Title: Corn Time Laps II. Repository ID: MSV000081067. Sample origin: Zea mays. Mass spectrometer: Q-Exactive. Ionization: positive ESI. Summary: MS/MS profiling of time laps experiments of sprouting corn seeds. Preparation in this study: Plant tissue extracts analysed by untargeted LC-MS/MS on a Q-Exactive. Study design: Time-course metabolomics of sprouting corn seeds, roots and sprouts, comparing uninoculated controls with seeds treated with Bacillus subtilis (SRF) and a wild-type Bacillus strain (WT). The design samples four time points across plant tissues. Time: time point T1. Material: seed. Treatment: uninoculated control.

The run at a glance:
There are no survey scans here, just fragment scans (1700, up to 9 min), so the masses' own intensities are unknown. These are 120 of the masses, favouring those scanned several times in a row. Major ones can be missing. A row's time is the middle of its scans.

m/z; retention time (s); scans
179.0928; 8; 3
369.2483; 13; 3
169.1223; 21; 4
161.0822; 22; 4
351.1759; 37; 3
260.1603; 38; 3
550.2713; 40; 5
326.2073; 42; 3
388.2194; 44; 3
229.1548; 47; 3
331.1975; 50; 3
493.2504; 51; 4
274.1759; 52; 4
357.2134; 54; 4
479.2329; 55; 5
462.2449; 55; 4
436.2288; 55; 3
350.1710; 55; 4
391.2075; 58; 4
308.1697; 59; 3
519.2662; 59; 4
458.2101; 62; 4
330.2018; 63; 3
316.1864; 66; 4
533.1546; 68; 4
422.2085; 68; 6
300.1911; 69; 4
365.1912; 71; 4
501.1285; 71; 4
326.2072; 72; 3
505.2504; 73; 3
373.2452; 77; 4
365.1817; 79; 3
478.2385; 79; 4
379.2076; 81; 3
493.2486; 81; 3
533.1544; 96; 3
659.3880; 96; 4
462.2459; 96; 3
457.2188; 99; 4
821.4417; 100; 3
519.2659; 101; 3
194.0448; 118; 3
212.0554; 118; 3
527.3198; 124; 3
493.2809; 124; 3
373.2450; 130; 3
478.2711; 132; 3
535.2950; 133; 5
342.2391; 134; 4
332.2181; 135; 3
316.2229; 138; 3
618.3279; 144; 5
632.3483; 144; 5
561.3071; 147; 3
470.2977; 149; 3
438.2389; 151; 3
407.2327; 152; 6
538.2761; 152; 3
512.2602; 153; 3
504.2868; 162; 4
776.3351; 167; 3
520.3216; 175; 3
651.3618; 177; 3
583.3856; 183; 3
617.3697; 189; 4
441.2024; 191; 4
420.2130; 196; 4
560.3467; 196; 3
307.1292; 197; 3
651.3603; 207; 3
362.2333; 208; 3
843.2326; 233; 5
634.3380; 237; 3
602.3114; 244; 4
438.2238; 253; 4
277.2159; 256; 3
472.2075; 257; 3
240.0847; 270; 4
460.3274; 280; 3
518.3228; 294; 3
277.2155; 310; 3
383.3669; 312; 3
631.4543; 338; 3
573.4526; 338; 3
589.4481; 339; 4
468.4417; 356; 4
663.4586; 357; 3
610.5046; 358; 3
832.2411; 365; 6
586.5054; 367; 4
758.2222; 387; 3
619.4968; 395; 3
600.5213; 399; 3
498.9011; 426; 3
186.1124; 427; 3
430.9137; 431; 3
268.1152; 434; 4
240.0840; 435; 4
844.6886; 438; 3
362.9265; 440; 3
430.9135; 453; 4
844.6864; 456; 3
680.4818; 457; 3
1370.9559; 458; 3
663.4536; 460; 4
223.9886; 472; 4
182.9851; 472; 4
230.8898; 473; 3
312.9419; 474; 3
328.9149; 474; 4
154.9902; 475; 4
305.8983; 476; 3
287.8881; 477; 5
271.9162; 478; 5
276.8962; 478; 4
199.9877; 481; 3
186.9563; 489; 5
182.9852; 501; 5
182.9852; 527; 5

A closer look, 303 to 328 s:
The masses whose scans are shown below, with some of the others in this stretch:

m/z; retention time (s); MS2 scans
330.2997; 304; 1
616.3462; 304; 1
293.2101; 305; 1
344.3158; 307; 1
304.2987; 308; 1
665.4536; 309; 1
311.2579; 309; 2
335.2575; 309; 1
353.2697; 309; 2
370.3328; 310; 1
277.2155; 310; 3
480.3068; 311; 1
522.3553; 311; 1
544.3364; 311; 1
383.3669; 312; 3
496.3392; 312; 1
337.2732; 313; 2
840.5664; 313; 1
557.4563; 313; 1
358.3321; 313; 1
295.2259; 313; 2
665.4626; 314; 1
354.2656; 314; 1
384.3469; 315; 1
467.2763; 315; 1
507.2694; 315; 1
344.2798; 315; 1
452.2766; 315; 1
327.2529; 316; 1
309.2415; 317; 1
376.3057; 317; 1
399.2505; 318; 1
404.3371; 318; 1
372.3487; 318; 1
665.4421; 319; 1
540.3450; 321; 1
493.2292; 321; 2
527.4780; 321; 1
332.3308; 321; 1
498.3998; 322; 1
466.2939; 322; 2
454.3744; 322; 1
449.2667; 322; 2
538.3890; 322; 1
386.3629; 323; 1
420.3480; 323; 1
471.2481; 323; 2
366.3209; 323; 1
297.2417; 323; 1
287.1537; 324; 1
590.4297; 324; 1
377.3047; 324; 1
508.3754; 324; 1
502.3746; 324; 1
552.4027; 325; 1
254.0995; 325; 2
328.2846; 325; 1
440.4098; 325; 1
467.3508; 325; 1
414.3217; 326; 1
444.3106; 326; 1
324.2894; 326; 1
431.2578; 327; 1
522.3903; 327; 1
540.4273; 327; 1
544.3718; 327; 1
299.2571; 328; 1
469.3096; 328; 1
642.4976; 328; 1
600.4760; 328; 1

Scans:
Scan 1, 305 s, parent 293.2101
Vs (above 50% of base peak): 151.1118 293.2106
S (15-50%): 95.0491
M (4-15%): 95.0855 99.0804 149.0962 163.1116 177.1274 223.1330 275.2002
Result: Composition C18H29O3+; not identified further. (p = 1.00).
Annotated peaks:
  293.2106 = C18H29O3+ precursor
  275.2002 = C18H27O2+ (loss of H2O)
  223.1330 = C13H19O3+ (loss of C5H10)
  177.1274 = C12H17O+
  163.1116 = C11H15O+
  151.1118 = C10H15O+
  149.0962 = C10H13O+
  99.0804 = C6H11O+
  95.0855 = C7H11+
  95.0491 = C6H7O+

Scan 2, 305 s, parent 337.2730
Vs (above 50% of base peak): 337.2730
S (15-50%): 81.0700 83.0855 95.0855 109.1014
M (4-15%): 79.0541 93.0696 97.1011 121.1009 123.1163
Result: A weak lead: MG 18:2, C21H38O4, [M+H-H2O]+. (p = 0.57).
Annotated peaks:
  337.2730 = C21H37O3+ precursor
  123.1163 = C9H15+
  121.1009 = C9H13+
  109.1014 = C8H13+
  97.1011 = C7H13+
  95.0855 = C7H11+
  93.0696 = C7H9+
  83.0855 = C6H11+
  81.0700 = C6H9+
  79.0541 = C6H7+

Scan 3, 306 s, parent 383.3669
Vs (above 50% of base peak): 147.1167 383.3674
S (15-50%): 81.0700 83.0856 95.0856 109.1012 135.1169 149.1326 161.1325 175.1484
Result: Composition C28H47+; not identified further. (p = 1.00). Likely class: Steroids and steroid derivatives.
Annotated peaks:
  383.3674 = C28H47+ precursor
  175.1484 = C13H19+
  161.1325 = C12H17+
  149.1326 = C11H17+
  147.1167 = C11H15+
  135.1169 = C10H15+
  109.1012 = C8H13+
  95.0856 = C7H11+
  83.0856 = C6H11+
  81.0700 = C6H9+
Possible structures (probability):
  Campesterol, CC(C)C(C)CCC(C)C1CCC2C3CC=C4CC(O)CCC4(C)C3CCC12C as [M+H-H2O]+: 0.26
  6alpha-hydroxycampestanol, CC(C)C(C)CCC(C)C1CCC2C3CC(O)C4CC(O)CCC4(C)C3CCC12C as [M+H-2H2O]+: 0.04
  not listed: 0.70

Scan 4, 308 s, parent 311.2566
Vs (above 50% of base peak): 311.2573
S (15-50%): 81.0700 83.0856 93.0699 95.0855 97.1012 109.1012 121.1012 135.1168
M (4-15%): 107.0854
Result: Best ion formula, uncertain: C19H35O3+. A better scan would help confirm this. (p = 0.64).
Annotated peaks:
  311.2573 = C19H35O3+ precursor
  135.1168 = C10H15+
  121.1012 = C9H13+
  109.1012 = C8H13+
  107.0854 = C8H11+
  97.1012 = C7H13+
  95.0855 = C7H11+
  93.0699 = C7H9+
  83.0856 = C6H11+
  81.0700 = C6H9+

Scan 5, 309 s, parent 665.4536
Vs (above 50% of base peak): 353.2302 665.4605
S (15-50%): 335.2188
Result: Best ion formula, uncertain: C42H64O4P+. The selected precursor is its M+2 isotope peak.

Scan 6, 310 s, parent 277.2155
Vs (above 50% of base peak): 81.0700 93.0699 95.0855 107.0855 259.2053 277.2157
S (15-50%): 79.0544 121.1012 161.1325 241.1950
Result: Composition C18H29O2+; not identified further. (p = 1.00).
Annotated peaks:
  277.2157 = C18H29O2+ precursor
  259.2053 = C18H27O+ (loss of H2O)
  241.1950 = C18H25+ (loss of 2 H2O)
  161.1325 = C12H17+
  121.1012 = C9H13+
  107.0855 = C8H11+
  95.0855 = C7H11+
  93.0699 = C7H9+
  81.0700 = C6H9+
  79.0544 = C6H7+

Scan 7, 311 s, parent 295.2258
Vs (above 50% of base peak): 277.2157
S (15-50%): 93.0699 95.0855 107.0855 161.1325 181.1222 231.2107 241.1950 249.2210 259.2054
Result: Composition C18H31O3+; not identified further. (p = 1.00).
Annotated peaks:
  277.2157 = C18H29O2+ (loss of H2O)
  259.2054 = C18H27O+ (loss of 2 H2O)
  249.2210 = C17H29O+ (loss of CH2O2)
  241.1950 = C18H25+ (loss of 3 H2O)
  231.2107 = C17H27+ (loss of CH2O2 + H2O)
  181.1222 = C11H17O2+
  161.1325 = C12H17+
  107.0855 = C8H11+
  95.0855 = C7H11+
  93.0699 = C7H9+

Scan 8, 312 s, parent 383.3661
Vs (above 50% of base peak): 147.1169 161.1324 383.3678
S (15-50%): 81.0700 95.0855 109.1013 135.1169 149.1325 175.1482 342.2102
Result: Composition C28H47+; not identified further. (p = 1.00).
Annotated peaks:
  383.3678 = C28H47+ precursor
  175.1482 = C13H19+
  161.1324 = C12H17+
  149.1325 = C11H17+
  147.1169 = C11H15+
  135.1169 = C10H15+
  109.1013 = C8H13+
  95.0855 = C7H11+
  81.0700 = C6H9+
Possible structures (probability):
  Campesterol, CC(C)C(C)CCC(C)C1CCC2C3CC=C4CC(O)CCC4(C)C3CCC12C as [M+H-H2O]+: 0.26
  6alpha-hydroxycampestanol, CC(C)C(C)CCC(C)C1CCC2C3CC(O)C4CC(O)CCC4(C)C3CCC12C as [M+H-2H2O]+: 0.04
  not listed: 0.70

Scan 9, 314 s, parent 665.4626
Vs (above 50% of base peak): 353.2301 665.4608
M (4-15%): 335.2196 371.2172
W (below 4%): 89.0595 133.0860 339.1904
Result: Small ions: 133.0860 C6H13O3+, 89.0595 C4H9O2+. Formula: undetermined. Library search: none.

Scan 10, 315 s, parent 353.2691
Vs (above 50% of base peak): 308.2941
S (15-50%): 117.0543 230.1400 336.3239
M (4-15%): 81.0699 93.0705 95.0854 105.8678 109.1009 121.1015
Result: Composition C21H37O4+; not identified further. A better scan would help confirm this. Some main peaks are unassigned, so the spectrum may be mixed.

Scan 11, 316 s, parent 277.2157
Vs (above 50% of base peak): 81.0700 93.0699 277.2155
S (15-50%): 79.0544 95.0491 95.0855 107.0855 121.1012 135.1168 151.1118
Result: Composition C18H29O2+; not identified further. (p = 1.00).
Annotated peaks:
  277.2155 = C18H29O2+ precursor
  151.1118 = C10H15O+
  135.1168 = C10H15+
  121.1012 = C9H13+
  107.0855 = C8H11+
  95.0855 = C7H11+
  95.0491 = C6H7O+
  93.0699 = C7H9+
  81.0700 = C6H9+
  79.0544 = C6H7+

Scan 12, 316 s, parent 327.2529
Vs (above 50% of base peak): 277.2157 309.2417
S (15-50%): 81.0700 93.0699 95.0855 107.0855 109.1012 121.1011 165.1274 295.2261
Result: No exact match. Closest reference: methyl (2E,6E,10R)-10,11-dihydroxy-3,7,11-trimethyldodeca-2,6-dienoate, COC(=O)C=C(C)CCC=C(C)CCC(O)C(C)(C)O ([M+H]+ 285.2060), shifted by +42.0470 (+C3H6). (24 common, 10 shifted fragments) Formula C19H34O4, [M+H]+. The scaffold is a hypothesis.
Annotated peaks:
  309.2417 = C19H33O3+ (loss of H2O)
  295.2261 = C18H31O3+ (loss of CH4O)
  277.2157 = C18H29O2+
  165.1274 = C11H17O+
  121.1011 = C9H13+
  109.1012 = C8H13+
  107.0855 = C8H11+
  95.0855 = C7H11+
  93.0699 = C7H9+
  81.0700 = C6H9+

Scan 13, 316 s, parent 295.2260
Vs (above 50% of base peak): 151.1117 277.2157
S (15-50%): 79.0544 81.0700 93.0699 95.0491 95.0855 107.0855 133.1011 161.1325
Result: Composition C18H31O3+; not identified further. (p = 1.00).
Annotated peaks:
  277.2157 = C18H29O2+ (loss of H2O)
  161.1325 = C12H17+
  151.1117 = C10H15O+
  133.1011 = C10H13+
  107.0855 = C8H11+
  95.0855 = C7H11+
  95.0491 = C6H7O+
  93.0699 = C7H9+
  81.0700 = C6H9+
  79.0544 = C6H7+

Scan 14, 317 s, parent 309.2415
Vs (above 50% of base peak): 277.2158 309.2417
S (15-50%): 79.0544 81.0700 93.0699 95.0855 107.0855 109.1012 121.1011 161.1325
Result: Elutes with scan 12, and together they fit one molecule, C19H34O4, as [M+H]+ there and [M+H-H2O]+ here. So this ion is probably C19H33O3+.
Annotated peaks:
  309.2417 = C19H33O3+ precursor
  277.2158 = C18H29O2+ (loss of CH4O)
  161.1325 = C12H17+
  121.1011 = C9H13+
  109.1012 = C8H13+
  107.0855 = C8H11+
  95.0855 = C7H11+
  93.0699 = C7H9+
  81.0700 = C6H9+
  79.0544 = C6H7+

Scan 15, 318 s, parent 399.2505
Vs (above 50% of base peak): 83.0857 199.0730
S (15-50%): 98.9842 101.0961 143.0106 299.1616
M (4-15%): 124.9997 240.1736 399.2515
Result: Level 2: Tri(butoxyethyl)phosphate | C18H39O7P | [M+H]+ | CCCCOCCOP(=O)(OCCOCCCC)OCCOCCCC.
Annotated peaks:
  399.2515 = C18H40O7P+ precursor
  299.1616 = C12H28O6P+ (piece *OP(=O)(OCCOCCCC)OCCOCCCC)
  199.0730 = C6H16O5P+
  143.0106 = C2H8O5P+
  124.9997 = C2H6O4P+
  101.0961 = C6H13O+ (piece *CCOCCCC)
  98.9842 = H4O4P+
  83.0857 = C6H11+

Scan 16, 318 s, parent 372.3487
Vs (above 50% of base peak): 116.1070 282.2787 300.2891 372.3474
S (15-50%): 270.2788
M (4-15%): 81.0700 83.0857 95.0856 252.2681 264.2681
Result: Likely formula C22H45NO3 ([M+H]+, ion C22H46NO3+). (p = 0.96).
Annotated peaks:
  372.3474 = C22H46NO3+ precursor
  300.2891 = C18H38NO2+ (loss of C4H8O)
  282.2787 = C18H36NO+ (loss of C4H10O2)
  270.2788 = C17H36NO+
  252.2681 = C17H34N+
  116.1070 = C6H14NO+
  95.0856 = C7H11+
  83.0857 = C6H11+
  81.0700 = C6H9+

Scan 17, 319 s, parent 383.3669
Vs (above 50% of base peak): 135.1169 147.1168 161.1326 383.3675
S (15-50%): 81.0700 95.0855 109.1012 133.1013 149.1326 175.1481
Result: Composition C28H47+; not identified further. (p = 1.00).
Annotated peaks:
  383.3675 = C28H47+ precursor
  175.1481 = C13H19+
  161.1326 = C12H17+
  149.1326 = C11H17+
  147.1168 = C11H15+
  135.1169 = C10H15+
  133.1013 = C10H13+
  109.1012 = C8H13+
  95.0855 = C7H11+
  81.0700 = C6H9+
Possible structures (probability):
  Campesterol, CC(C)C(C)CCC(C)C1CCC2C3CC=C4CC(O)CCC4(C)C3CCC12C as [M+H-H2O]+: 0.26
  6alpha-hydroxycampestanol, CC(C)C(C)CCC(C)C1CCC2C3CC(O)C4CC(O)CCC4(C)C3CCC12C as [M+H-2H2O]+: 0.04
  not listed: 0.70

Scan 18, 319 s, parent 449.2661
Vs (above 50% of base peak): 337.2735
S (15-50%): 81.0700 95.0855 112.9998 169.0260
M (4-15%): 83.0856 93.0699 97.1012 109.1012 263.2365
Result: Likely formula C22H41O7P ([M+H]+, ion C22H42O7P+). (p = 0.97).
Annotated peaks:
  337.2735 = C21H37O3+
  263.2365 = C18H31O+
  169.0260 = C4H10O5P+
  112.9998 = CH6O4P+
  109.1012 = C8H13+
  97.1012 = C7H13+
  95.0855 = C7H11+
  93.0699 = C7H9+
  83.0856 = C6H11+
  81.0700 = C6H9+
Possible structures for C22H41O7P [M+H]+ (probability):
  CCCCCC=CCC=CCCCCCCCC(=O)OCC(O)COP(=O)(O)OC: 0.44
  CCCCCC=CCC=CCCCCCCCC(=O)OC(CO)COP(=O)(O)OC (in silico): 0.05
  not listed: 0.51

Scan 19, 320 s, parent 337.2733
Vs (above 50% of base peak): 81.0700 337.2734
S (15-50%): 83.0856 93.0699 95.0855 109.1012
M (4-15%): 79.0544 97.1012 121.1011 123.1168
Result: Composition C21H37O3+; not identified further. (p = 1.00).
Annotated peaks:
  337.2734 = C21H37O3+ precursor
  123.1168 = C9H15+
  121.1011 = C9H13+
  109.1012 = C8H13+
  97.1012 = C7H13+
  95.0855 = C7H11+
  93.0699 = C7H9+
  83.0856 = C6H11+
  81.0700 = C6H9+
  79.0544 = C6H7+

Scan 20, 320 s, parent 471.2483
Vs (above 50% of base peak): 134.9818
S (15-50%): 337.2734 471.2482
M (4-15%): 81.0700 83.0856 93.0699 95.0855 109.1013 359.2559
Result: Comes out with scan 18, and the two masses fit one molecule, C22H41O7P, as [M+H]+ there and [M+Na]+ here. So this ion is probably C22H41NaO7P+.
Annotated peaks:
  471.2482 = C22H41NaO7P+ precursor
  359.2559 = C21H36NaO3+
  337.2734 = C21H37O3+
  134.9818 = CH5NaO4P+
  109.1013 = C8H13+
  95.0855 = C7H11+
  93.0699 = C7H9+
  83.0856 = C6H11+
  81.0700 = C6H9+
Possible structures for C22H41O7P [M+Na]+ (probability):
  CCCCCC=CCC=CCCCCCCCC(=O)OCC(O)COP(=O)(O)OC: 0.43
  CCCCCC=CCC=CCCCCCCCC(=O)OC(CO)COP(=O)(O)OC (in silico): 0.06
  not listed: 0.51

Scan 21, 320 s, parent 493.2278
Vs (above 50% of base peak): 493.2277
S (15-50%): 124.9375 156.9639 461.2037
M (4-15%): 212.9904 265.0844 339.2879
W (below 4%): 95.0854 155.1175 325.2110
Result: Elutes with scan 18, and together they fit one molecule, C22H41O7P, as [M+H]+ there and [M+2Na-H]+ here. Without that clue: Neutral losses: CH4O to 461.2037. Small ions: 95.0854 C7H11+. Formula: undetermined. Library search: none.

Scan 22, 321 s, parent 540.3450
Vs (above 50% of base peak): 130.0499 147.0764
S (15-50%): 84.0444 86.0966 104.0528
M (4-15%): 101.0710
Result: Composition C28H50N3O5S+; not identified further. (p = 0.91). Likely class: Carboxylic acids and derivatives.
Annotated peaks:
  147.0764 = C5H11N2O3+
  130.0499 = C5H8NO3+
  104.0528 = C4H10NS+
  101.0710 = C4H9N2O+
  86.0966 = C5H12N+
  84.0444 = C4H6NO+

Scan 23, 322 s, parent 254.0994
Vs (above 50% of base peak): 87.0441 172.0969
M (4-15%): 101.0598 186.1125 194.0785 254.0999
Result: Tentatively 2-[acetyl(2-acetyloxyethyl)amino]ethyl acetate, CC(=O)OCCN(CCOC(C)=O)C(C)=O (C10H17NO5, [M+Na]+). (p = 0.65). Likely class: Carboxylic acids and derivatives.
Annotated peaks:
  254.0999 = C10H17NNaO5+ precursor
  194.0785 = C8H13NNaO3+ (loss of C2H4O2)
  186.1125 = C9H16NO3+ (loss of CHNaO2)
  172.0969 = C8H14NO3+ (loss of C2H3NaO2)
  101.0598 = C5H9O2+
  87.0441 = C4H7O2+
Possible structures for C10H17NO5 [M+Na]+ (probability):
  2-[acetyl(2-acetyloxyethyl)amino]ethyl acetate, CC(=O)OCCN(CCOC(C)=O)C(C)=O: 0.65
  not listed: 0.35

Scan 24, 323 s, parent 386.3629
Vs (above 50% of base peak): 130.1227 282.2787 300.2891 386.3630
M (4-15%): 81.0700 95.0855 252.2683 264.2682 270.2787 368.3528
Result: Likely formula C23H47NO3 ([M+H]+, ion C23H48NO3+). (p = 0.75).
Annotated peaks:
  386.3630 = C23H48NO3+ precursor
  368.3528 = C23H46NO2+ (loss of H2O)
  300.2891 = C18H38NO2+ (loss of C5H10O)
  282.2787 = C18H36NO+
  270.2787 = C17H36NO+
  252.2683 = C17H34N+
  130.1227 = C7H16NO+
  95.0855 = C7H11+
  81.0700 = C6H9+

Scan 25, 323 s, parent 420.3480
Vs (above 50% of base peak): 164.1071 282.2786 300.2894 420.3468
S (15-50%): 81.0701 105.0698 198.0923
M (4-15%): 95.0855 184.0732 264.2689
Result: Formula C26H45NO3 ([M+H]+), rings plus double bonds: 5. No structure assigned.
Annotated peaks:
  420.3468 = C26H46NO3+ precursor
  300.2894 = C18H38NO2+
  282.2786 = C18H36NO+
  264.2689 = C18H34N+
  164.1071 = C10H14NO+
  105.0698 = C8H9+
  95.0855 = C7H11+
  81.0701 = C6H9+

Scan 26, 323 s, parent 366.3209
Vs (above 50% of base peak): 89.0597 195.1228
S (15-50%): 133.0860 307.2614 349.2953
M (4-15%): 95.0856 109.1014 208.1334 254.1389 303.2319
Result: Likely formula C19H40O5 ([M+NH4]+, ion C19H44NO5+). (p = 0.94). Likely class: Organooxygen compounds.
Annotated peaks:
  349.2953 = C19H41O5+ (loss of NH3)
  195.1228 = C8H19O5+
  109.1014 = C8H13+
  95.0856 = C7H11+
Possible structures for C19H40O5 [M+NH4]+ (probability):
  2-[2-[2-(2-undecoxyethoxy)ethoxy]ethoxy]ethanol, CCCCCCCCCCCOCCOCCOCCOCCO: 0.49
  not listed: 0.51

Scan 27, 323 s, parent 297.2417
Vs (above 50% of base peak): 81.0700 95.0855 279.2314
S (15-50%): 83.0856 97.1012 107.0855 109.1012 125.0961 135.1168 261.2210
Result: Composition C18H33O3+; not identified further. (p = 1.00).
Annotated peaks:
  279.2314 = C18H31O2+ (loss of H2O)
  261.2210 = C18H29O+ (loss of 2 H2O)
  135.1168 = C10H15+
  125.0961 = C8H13O+
  109.1012 = C8H13+
  107.0855 = C8H11+
  97.1012 = C7H13+
  95.0855 = C7H11+
  83.0856 = C6H11+
  81.0700 = C6H9+

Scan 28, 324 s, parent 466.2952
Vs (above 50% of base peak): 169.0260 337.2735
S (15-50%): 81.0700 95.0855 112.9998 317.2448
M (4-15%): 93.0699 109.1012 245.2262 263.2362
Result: Elutes with scan 18, and the two masses fit one molecule, C22H41O7P, as [M+H]+ there and [M+NH4]+ here. [M+NH4]+ of C22H41O7P; a weak lead is CCCCCC=CCC=CCCCCCCCC(=O)OCC(O)COP(=O)(O)OC or something close to it. (p = 0.51).
Annotated peaks:
  337.2735 = C21H37O3+
  263.2362 = C18H31O+
  245.2262 = C18H29+
  169.0260 = C4H10O5P+
  112.9998 = CH6O4P+
  109.1012 = C8H13+
  95.0855 = C7H11+
  93.0699 = C7H9+
  81.0700 = C6H9+

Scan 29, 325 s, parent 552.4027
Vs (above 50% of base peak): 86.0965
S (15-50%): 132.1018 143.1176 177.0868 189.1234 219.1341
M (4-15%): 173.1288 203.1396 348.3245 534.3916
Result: Likely formula C30H53N3O6 ([M+H]+, ion C30H54N3O6+). (p = 0.96).
Annotated peaks:
  534.3916 = C30H52N3O5+ (loss of H2O)
  348.3245 = C23H42NO+
  219.1341 = C9H19N2O4+
  203.1396 = C9H19N2O3+
  189.1234 = C8H17N2O3+
  177.0868 = C6H13N2O4+
  173.1288 = C8H17N2O2+
  143.1176 = C7H15N2O+
  132.1018 = C6H14NO2+
  86.0965 = C5H12N+

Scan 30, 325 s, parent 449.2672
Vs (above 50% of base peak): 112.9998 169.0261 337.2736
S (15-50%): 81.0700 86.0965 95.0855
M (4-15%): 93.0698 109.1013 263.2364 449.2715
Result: Comes out with scan 28, and the two masses fit one molecule, C22H41O7P, as [M+NH4]+ there and [M+H]+ here. Going by this scan only: Small ions: 109.1013 C8H13+, 95.0855 C7H11+, 93.0698 C7H9+, 86.0965 C5H12N+, 81.0700 C6H9+. Often a marker: 86.0965 (leucine or isoleucine immonium); isomers are possible. Formula: undetermined. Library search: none.

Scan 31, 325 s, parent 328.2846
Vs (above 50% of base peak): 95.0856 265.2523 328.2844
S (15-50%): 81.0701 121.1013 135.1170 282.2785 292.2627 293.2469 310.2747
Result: Likely formula C19H37NO3 ([M+H]+, ion C19H38NO3+). (p = 0.82).
Annotated peaks:
  328.2844 = C19H38NO3+ precursor
  310.2747 = C19H36NO2+ (loss of H2O)
  293.2469 = C19H33O2+ (loss of H2O + NH3)
  292.2627 = C19H34NO+ (loss of 2 H2O)
  282.2785 = C18H36NO+ (loss of CH2O2)
  265.2523 = C18H33O+ (loss of CH5NO2)
  135.1170 = C10H15+
  121.1013 = C9H13+
  95.0856 = C7H11+
  81.0701 = C6H9+

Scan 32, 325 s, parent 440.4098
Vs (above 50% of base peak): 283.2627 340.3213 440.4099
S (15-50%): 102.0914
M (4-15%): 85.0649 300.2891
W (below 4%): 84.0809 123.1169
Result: Likely formula C27H53NO3 ([M+H]+, ion C27H54NO3+). (p = 0.98).
Annotated peaks:
  440.4099 = C27H54NO3+ precursor
  340.3213 = C21H42NO2+
  300.2891 = C18H38NO2+
  283.2627 = C18H35O2+
  123.1169 = C9H15+
  102.0914 = C5H12NO+
  85.0649 = C5H9O+
  84.0809 = C5H10N+
Possible structures for C27H53NO3 [M+H]+ (probability):
  CCCCCCCCCCCCCCCC(=O)OCCN1C(C)(C)CC(O)CC1(C)C (in silico): 0.20
  not listed: 0.80

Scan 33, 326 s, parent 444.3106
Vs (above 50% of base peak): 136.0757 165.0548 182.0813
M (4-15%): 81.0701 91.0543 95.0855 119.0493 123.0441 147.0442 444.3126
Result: A weak lead: FA 18:2 amide of tyrosine, C27H41NO4, [M+H]+. (p = 0.60).
Annotated peaks:
  444.3126 = C27H42NO4+ precursor
  182.0813 = C9H12NO3+
  165.0548 = C9H9O3+
  147.0442 = C9H7O2+
  136.0757 = C8H10NO+
  123.0441 = C7H7O2+
  119.0493 = C8H7O+
  95.0855 = C7H11+
  91.0543 = C7H7+
  81.0701 = C6H9+

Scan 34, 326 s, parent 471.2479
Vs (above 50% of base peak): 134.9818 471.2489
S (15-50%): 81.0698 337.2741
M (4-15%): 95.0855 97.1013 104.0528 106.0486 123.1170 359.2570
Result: Appears at about the same time as scan 28, and the two masses fit one molecule, C22H41O7P, as [M+NH4]+ there and [M+Na]+ here. [M+Na]+ of C22H41O7P; a weak lead is CCCCCC=CCC=CCCCCCCCC(=O)OCC(O)COP(=O)(O)OC or something close to it. (p = 0.52).
Annotated peaks:
  471.2489 = C22H41NaO7P+ precursor
  359.2570 = C21H36NaO3+
  337.2741 = C21H37O3+
  134.9818 = CH5NaO4P+
  123.1170 = C9H15+
  97.1013 = C7H13+
  95.0855 = C7H11+
  81.0698 = C6H9+
Possible structures for C22H41O7P [M+Na]+ (probability):
  CCCCCC=CCC=CCCCCCCCC(=O)OCC(O)COP(=O)(O)OC: 0.43
  CCCCCC=CCC=CCCCCCCCC(=O)OC(CO)COP(=O)(O)OC (in silico): 0.06
  not listed: 0.51

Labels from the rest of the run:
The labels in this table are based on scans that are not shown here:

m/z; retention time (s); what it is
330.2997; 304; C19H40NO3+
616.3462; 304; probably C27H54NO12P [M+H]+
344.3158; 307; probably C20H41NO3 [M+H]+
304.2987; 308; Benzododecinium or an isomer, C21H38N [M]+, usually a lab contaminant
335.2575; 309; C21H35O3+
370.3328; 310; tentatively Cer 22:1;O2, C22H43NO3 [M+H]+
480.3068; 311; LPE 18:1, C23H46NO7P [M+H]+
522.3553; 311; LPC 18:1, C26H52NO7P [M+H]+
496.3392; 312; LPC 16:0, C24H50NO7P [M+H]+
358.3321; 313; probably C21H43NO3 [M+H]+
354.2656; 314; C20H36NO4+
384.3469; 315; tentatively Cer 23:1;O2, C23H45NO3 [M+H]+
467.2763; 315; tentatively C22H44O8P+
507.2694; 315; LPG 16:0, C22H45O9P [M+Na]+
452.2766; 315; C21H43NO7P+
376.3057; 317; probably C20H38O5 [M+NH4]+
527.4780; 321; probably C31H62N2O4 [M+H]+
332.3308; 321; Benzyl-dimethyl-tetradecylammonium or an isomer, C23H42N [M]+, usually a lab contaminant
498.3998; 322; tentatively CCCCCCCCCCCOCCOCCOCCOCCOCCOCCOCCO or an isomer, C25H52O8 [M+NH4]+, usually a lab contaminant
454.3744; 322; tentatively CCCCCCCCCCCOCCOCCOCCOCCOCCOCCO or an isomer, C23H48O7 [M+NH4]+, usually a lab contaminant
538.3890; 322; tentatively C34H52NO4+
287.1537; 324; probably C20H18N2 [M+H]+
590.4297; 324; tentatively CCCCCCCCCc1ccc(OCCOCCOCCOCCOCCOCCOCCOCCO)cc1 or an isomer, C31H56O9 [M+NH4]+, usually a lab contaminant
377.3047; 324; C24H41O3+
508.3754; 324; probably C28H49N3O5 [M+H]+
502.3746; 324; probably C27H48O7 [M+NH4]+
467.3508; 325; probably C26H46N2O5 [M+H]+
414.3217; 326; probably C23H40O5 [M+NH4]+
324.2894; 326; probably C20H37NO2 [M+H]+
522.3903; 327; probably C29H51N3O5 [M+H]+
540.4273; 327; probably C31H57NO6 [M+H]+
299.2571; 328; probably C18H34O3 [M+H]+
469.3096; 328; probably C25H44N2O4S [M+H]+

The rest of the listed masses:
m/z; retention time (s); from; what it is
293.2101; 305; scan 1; C18H29O3+
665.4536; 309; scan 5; perhaps an isotope peak of C42H64O4P+
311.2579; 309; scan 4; tentatively C19H35O3+
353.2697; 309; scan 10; probably C21H37O4+ (the spectrum may be mixed)
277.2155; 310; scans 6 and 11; C18H29O2+
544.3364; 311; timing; probably [M+Na]+ of the molecule that gives 522.3553 (LPC 18:1)
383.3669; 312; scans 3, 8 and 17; C28H47+
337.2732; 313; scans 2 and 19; tentatively MG 18:2, C21H38O4 [M+H-H2O]+
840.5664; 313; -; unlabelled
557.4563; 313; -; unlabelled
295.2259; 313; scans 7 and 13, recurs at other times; C18H31O3+ (perhaps background, or a peak's tail)
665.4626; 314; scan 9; unlabelled
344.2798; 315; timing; probably [M+NH4]+ of the molecule that gives 327.2529 (C19H34O4)
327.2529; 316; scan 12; probably C19H34O4 [M+H]+
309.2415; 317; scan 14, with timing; probably [M+H-H2O]+ of the molecule that gives 327.2529 (C19H34O4)
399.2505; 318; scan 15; putatively Tri(butoxyethyl)phosphate, C18H39O7P [M+H]+, usually a lab contaminant
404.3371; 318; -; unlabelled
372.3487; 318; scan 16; probably C22H45NO3 [M+H]+
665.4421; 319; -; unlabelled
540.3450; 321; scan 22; C28H50N3O5S+
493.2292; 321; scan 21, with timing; probably [M+2Na-H]+ of the molecule that gives 471.2481 (tentatively CCCCCC=CCC=CCCCCCCCC(=O)OCC(O)COP(=O)(O)OC or an isomer)
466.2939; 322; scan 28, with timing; tentatively CCCCCC=CCC=CCCCCCCCC(=O)OCC(O)COP(=O)(O)OC or an isomer, C22H41O7P [M+NH4]+, though it may just be [M+Na]+ of the molecule that gives 444.3106 (tentatively FA 18:2 amide of tyrosine)
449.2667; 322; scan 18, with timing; probably [M+H]+ of the molecule that gives 471.2481 (tentatively CCCCCC=CCC=CCCCCCCCC(=O)OCC(O)COP(=O)(O)OC or an isomer)
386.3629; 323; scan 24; probably C23H47NO3 [M+H]+
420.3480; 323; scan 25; probably C26H45NO3 [M+H]+
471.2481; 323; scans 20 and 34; tentatively CCCCCC=CCC=CCCCCCCCC(=O)OCC(O)COP(=O)(O)OC or an isomer, C22H41O7P [M+Na]+
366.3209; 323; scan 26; probably C19H40O5 [M+NH4]+
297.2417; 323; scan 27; C18H33O3+
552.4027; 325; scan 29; probably C30H53N3O6 [M+H]+
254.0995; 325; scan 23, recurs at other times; tentatively 2-[acetyl(2-acetyloxyethyl)amino]ethyl acetate, C10H17NO5 [M+Na]+, usually a lab contaminant (perhaps background, or a peak's tail)
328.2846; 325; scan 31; probably C19H37NO3 [M+H]+
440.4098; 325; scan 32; probably C27H53NO3 [M+H]+
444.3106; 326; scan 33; tentatively FA 18:2 amide of tyrosine, C27H41NO4 [M+H]+
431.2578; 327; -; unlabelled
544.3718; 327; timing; probably [M+Na]+ of the molecule that gives 522.3903 (C29H51N3O5)
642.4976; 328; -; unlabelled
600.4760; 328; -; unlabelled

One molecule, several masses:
- At 311 s, 2 masses probably come from one molecule, LPC 18:1 (C26H52NO7P): 522.3553 [M+H]+ and 544.3364 [M+Na]+.
- At 316 s, 3 masses probably come from one molecule, C19H34O4: 327.2529 [M+H]+, 344.2798 [M+NH4]+ and 309.2415 [M+H-H2O]+.
- At 323 s, 3 masses probably come from one molecule, tentatively CCCCCC=CCC=CCCCCCCCC(=O)OCC(O)COP(=O)(O)OC or an isomer (C22H41O7P): 471.2481 [M+Na]+, 449.2667 [M+H]+ and 493.2292 [M+2Na-H]+.
- At 327 s, 2 masses probably come from one molecule, C29H51N3O5: 522.3903 [M+H]+ and 544.3718 [M+Na]+.